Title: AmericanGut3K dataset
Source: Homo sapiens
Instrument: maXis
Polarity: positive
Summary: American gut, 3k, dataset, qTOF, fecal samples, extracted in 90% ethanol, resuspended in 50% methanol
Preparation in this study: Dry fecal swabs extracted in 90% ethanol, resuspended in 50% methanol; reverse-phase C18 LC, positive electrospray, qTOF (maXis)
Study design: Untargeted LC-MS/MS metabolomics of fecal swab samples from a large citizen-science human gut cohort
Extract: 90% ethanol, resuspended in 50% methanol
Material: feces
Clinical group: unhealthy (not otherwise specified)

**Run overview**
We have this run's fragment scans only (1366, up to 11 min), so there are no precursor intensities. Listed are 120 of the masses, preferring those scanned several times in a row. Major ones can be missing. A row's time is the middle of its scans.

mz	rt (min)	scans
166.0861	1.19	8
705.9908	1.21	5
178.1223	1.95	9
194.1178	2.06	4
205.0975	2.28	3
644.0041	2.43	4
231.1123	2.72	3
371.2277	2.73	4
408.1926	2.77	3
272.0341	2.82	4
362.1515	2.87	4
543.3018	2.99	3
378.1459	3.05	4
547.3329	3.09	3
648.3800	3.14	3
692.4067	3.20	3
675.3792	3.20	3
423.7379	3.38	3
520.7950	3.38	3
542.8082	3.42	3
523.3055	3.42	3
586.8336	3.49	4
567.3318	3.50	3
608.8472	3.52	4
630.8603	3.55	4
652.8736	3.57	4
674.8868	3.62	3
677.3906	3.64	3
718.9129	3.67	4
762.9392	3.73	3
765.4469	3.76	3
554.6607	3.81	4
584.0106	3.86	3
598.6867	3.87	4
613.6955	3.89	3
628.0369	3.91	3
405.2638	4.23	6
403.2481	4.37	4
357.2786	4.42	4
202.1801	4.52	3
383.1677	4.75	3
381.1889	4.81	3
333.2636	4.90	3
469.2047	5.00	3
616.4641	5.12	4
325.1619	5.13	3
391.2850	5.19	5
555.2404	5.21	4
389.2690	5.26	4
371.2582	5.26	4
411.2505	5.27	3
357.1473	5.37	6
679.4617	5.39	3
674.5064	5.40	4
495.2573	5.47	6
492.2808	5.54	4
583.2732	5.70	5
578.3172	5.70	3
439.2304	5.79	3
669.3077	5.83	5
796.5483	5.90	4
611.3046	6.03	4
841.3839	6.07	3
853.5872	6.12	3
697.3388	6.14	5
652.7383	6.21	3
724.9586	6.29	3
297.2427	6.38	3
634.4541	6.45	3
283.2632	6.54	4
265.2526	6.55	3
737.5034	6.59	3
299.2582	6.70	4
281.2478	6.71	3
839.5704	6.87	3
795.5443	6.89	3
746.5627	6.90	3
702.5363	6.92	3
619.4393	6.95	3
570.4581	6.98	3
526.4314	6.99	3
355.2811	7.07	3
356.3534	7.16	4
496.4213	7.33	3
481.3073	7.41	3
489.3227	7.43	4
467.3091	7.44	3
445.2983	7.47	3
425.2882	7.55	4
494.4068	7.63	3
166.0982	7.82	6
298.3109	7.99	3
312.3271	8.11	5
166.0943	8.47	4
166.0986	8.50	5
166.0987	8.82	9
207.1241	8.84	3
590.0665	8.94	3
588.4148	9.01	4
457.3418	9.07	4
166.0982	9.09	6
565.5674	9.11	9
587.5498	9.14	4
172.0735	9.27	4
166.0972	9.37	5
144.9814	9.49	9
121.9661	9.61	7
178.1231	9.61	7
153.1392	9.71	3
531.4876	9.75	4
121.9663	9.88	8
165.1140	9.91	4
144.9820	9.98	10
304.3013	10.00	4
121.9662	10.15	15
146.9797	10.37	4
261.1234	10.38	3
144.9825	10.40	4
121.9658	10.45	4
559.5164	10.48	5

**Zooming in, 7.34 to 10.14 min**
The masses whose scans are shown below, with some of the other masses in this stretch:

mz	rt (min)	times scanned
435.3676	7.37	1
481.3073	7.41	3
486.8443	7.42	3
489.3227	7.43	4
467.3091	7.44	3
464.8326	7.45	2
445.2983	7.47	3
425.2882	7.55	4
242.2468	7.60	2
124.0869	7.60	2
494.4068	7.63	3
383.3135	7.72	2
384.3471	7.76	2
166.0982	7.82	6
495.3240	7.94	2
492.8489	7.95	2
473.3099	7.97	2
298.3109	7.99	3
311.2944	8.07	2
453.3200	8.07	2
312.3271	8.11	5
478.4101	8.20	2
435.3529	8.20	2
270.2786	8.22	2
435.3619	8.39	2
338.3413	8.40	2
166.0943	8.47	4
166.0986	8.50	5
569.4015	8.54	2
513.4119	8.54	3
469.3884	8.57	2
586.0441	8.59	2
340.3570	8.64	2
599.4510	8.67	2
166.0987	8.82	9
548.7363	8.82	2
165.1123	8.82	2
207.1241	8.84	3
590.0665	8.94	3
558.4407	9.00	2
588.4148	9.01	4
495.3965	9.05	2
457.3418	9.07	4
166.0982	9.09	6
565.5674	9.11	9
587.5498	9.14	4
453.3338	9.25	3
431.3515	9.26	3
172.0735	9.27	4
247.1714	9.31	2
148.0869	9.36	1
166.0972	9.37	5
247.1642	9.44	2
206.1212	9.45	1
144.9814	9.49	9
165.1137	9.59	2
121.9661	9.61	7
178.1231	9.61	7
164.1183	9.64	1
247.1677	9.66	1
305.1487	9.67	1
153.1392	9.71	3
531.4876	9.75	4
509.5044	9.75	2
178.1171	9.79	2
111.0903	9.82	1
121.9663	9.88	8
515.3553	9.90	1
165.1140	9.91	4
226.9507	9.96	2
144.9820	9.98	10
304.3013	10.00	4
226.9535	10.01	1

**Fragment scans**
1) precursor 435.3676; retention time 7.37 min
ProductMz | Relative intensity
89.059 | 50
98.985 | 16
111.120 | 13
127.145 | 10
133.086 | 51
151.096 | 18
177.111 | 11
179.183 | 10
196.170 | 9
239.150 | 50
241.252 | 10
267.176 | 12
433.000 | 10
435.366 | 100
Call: Likely formula C24H50O6 ([M+H]+, ion C24H51O6+). Estimated probability 0.97.
Fragment ions:
  151.096 C6H15O4+
  239.150 C10H23O6+
  241.252 C16H33O+
  435.366 C24H51O6+ precursor
Structure candidates for C24H50O6 [M+H]+, most likely first:
  CCCCCCCCCCCCCCOCCOCCOCCOCCOCCO 38%
  CCCCCCCOCCOCCOCCOCCOCCOCCCCCCC 15%
  CCCCCCCCOCCOCCOCCOCCOCCOCCCCCC 5%
  CCCCCCCCCCOCCOCCOCCOCCOCCOCCCC 3%
  not listed 39%

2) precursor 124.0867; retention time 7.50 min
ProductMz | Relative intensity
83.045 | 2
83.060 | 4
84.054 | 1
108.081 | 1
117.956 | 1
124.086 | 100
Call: Composition C6H10N3+; not identified further. Estimated probability 1.00.
Fragment ions:
  83.060 C4H7N2+ (C2H3N lost)
  84.054 C3H6N3+ (C3H4 lost)
  124.086 C6H10N3+ precursor

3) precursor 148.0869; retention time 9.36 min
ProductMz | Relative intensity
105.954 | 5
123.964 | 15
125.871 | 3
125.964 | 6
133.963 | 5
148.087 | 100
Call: Ion formula probably C8H10N3+.

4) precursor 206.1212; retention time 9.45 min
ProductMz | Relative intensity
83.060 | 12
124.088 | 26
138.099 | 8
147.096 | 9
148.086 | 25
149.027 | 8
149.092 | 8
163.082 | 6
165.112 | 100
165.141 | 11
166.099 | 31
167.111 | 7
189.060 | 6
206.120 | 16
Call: No formula scored well. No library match.

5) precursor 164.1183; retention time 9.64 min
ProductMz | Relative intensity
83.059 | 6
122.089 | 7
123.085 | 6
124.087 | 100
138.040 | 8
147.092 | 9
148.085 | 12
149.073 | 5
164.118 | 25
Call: Likely formula C9H13N3 ([M+H]+, ion C9H14N3+). This scan alone may not settle the call. Estimated probability 0.79.
Fragment ions:
  124.087 C6H10N3+ (C3H4 lost)
  147.092 C9H11N2+ (NH3 lost)
  164.118 C9H14N3+ precursor

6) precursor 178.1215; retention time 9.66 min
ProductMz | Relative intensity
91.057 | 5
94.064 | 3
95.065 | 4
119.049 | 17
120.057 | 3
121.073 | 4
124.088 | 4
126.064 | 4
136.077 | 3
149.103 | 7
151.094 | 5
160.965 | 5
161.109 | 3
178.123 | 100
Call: Ion formula probably C11H16NO+. This scan alone may not settle the call.

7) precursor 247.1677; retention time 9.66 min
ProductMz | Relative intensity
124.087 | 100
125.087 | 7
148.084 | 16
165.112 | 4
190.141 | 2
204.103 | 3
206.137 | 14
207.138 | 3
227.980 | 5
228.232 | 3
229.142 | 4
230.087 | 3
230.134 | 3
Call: Ion formula probably C12H19N6+. This scan alone may not settle the call. Estimated probability 0.88.
Fragment ions:
  124.087 C6H10N3+

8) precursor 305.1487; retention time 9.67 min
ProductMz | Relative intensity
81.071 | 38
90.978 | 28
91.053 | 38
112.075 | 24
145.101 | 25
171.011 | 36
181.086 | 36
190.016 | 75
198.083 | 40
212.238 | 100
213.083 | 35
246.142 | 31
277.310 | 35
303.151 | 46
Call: By mass alone: 145.101 C11H13+, 91.053 C7H7+. Commonly read as 91.053 (benzyl or tropylium), though other structures fit. No formula scored well. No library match.

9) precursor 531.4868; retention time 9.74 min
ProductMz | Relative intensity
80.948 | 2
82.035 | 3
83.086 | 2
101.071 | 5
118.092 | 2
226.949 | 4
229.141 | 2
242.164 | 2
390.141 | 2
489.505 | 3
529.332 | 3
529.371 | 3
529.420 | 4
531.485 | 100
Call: Ion formula probably C32H64N2NaO2+. Another ion of the same compound would help confirm this.

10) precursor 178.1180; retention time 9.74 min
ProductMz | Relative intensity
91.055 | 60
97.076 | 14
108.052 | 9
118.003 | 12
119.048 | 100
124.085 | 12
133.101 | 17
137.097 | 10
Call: Precursor loses 3 H2O to 124.085. No formula scored well. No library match.

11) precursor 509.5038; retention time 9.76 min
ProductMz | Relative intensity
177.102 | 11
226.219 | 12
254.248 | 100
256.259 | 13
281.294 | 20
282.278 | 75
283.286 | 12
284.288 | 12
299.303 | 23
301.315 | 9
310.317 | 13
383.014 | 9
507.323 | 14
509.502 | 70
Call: Ion formula probably C32H65N2O2+. Estimated probability 0.58.
Fragment ions:
  254.248 C16H32NO+
  281.294 C18H37N2+
  282.278 C18H36NO+
  509.502 C32H65N2O2+ precursor

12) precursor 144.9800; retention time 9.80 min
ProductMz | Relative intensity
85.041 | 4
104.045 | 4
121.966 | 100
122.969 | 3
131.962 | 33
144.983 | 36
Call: Reads as inorganic or metal-containing ion. Estimated probability 0.80.

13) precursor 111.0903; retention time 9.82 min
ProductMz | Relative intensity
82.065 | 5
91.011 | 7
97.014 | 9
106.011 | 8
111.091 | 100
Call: Ion formula probably C6H11N2+.

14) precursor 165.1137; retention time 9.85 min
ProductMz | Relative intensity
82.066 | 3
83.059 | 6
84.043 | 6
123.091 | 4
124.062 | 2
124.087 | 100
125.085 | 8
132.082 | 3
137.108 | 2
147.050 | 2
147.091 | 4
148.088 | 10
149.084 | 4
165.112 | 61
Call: Composition C8H13N4+; not identified further. This scan alone may not settle the call. Estimated probability 0.97.
Fragment ions:
  83.059 C4H7N2+ (C4H6N2 lost)
  123.091 C7H11N2+ (CH2N2 lost)
  124.087 C6H10N3+ (C2H3N lost)
  165.112 C8H13N4+ precursor

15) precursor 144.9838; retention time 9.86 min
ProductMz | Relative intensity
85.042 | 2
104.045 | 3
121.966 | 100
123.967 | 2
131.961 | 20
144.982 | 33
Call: Ion formula probably C5H2N2NaS+. This scan alone may not settle the call. Some main peaks are unassigned, so the spectrum may be mixed.

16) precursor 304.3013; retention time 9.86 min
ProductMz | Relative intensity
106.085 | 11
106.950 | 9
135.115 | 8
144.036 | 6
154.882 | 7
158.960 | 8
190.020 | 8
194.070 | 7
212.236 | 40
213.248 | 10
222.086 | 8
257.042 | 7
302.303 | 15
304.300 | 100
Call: Composition C21H38N+; not identified further. This scan alone may not settle the call.

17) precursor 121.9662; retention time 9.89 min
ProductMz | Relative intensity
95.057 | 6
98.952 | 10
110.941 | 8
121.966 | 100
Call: Reads as inorganic or metal-containing ion. This scan alone may not settle the call. Estimated probability 0.57.

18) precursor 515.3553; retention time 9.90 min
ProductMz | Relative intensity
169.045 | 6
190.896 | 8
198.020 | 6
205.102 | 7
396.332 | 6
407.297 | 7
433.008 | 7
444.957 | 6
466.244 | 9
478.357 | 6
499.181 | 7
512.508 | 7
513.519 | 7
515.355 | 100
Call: Ion formula probably C28H51O8+. This scan alone may not settle the call.

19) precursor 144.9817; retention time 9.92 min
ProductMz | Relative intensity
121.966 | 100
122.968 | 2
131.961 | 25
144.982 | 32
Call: Reads as inorganic or metal-containing ion. Estimated probability 0.80.

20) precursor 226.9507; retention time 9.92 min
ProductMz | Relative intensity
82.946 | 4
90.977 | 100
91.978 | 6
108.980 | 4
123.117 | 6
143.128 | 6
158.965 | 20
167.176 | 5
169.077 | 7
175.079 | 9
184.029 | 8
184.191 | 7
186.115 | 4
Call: Reads as salt cluster ion. This scan alone may not settle the call. Estimated probability 0.95.

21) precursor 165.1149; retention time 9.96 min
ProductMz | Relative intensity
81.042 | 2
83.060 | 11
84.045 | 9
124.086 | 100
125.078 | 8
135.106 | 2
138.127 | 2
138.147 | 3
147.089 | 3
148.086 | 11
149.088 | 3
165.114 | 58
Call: By mass alone: 83.060 C4H7N2+. No formula scored well. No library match.

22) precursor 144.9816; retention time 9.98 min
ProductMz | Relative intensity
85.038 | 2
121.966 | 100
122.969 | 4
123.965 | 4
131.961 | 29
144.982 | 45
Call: Reads as inorganic or metal-containing ion. Estimated probability 0.80.

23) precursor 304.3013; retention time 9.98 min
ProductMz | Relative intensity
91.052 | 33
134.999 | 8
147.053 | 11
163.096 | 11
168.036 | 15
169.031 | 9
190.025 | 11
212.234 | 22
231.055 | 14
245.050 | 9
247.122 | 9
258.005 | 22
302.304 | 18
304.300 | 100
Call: Ion formula probably C21H38N+. This scan alone may not settle the call. Some main peaks are unassigned, so the spectrum may be mixed.

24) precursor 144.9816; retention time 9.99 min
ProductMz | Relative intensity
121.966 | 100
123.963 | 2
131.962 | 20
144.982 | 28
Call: Reads as inorganic or metal-containing ion. Estimated probability 0.80.

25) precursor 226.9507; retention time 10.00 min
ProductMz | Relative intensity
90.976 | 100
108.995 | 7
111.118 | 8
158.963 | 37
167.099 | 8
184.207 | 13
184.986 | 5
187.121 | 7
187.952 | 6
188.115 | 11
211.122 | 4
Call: Reads as salt cluster ion. Estimated probability 0.97.

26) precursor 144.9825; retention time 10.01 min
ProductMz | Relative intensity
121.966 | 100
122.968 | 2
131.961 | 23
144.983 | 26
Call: Reads as inorganic or metal-containing ion. Estimated probability 0.80.

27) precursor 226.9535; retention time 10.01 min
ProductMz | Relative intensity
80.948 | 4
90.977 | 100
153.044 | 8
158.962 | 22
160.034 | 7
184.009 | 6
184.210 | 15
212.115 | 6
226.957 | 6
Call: Reads as salt cluster ion. Estimated probability 0.97.

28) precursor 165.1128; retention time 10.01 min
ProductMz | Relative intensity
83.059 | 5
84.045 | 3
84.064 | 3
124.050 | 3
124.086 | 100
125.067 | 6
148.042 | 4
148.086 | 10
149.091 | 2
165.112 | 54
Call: Ion formula probably C8H13N4+. This scan alone may not settle the call. Estimated probability 0.90.
Fragment ions:
  124.086 C6H10N3+ (C2H3N lost)
  148.086 C8H10N3+ (NH3 lost)
  165.112 C8H13N4+ precursor

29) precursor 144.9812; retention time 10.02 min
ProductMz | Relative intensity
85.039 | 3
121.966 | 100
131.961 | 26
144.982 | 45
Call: Reads as inorganic or metal-containing ion. Estimated probability 0.80.

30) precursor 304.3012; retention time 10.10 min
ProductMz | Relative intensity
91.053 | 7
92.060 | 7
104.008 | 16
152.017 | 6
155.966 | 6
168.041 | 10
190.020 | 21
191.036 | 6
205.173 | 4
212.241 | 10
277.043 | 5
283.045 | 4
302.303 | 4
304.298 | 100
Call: Ion formula probably C21H38N+. This scan alone may not settle the call.

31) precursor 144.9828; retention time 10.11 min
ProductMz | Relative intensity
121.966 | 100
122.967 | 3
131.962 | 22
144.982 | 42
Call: Reads as inorganic or metal-containing ion. Estimated probability 0.80.

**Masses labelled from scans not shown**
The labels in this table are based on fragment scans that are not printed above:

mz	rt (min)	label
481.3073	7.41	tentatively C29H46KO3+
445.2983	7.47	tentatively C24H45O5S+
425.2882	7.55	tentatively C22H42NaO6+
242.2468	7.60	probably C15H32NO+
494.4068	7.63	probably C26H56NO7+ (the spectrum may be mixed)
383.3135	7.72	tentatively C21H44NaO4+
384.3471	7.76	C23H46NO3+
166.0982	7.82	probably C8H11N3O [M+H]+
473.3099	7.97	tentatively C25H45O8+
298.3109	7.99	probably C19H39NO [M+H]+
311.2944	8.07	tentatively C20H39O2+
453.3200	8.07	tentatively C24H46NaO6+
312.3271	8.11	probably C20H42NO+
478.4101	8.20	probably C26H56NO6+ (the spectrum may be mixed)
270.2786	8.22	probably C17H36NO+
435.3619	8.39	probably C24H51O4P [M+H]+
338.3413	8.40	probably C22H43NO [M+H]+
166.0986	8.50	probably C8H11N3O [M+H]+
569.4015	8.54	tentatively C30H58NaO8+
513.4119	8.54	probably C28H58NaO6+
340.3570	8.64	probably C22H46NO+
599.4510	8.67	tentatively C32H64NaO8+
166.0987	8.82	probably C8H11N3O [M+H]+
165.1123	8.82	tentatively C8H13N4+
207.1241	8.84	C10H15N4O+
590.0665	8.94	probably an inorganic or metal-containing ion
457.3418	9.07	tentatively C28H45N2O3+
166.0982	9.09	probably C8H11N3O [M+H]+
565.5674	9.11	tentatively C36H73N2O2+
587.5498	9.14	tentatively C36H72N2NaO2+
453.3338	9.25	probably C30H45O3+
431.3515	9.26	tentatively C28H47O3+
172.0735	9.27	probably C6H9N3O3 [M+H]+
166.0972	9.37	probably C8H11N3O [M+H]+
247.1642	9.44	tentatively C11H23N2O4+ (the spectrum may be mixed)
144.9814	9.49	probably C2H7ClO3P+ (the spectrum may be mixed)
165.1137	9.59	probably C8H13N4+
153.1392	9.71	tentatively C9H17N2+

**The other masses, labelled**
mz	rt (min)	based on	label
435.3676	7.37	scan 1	probably C24H50O6 [M+H]+
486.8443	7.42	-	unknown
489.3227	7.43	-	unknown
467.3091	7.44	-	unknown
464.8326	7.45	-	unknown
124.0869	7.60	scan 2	C6H10N3+
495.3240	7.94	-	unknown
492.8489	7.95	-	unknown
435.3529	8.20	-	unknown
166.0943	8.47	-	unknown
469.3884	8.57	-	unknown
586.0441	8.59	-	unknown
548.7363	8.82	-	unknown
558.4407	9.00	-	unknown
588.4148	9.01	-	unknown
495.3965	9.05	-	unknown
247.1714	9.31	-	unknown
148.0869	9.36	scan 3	tentatively C8H10N3+
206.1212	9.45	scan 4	unknown
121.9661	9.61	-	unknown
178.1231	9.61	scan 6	tentatively C11H16NO+
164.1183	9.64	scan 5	probably C9H13N3 [M+H]+
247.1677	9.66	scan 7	tentatively C12H19N6+
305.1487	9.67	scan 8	unknown
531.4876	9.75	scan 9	tentatively C32H64N2NaO2+
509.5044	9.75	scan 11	tentatively C32H65N2O2+
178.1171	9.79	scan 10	unknown
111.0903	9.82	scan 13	tentatively C6H11N2+
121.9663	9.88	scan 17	probably an inorganic or metal-containing ion
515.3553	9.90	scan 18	tentatively C28H51O8+
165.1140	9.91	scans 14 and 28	probably C8H13N4+
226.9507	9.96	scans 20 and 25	probably a salt cluster ion
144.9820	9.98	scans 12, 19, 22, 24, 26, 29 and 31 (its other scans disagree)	probably an inorganic or metal-containing ion
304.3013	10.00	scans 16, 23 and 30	probably C21H38N+
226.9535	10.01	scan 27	probably a salt cluster ion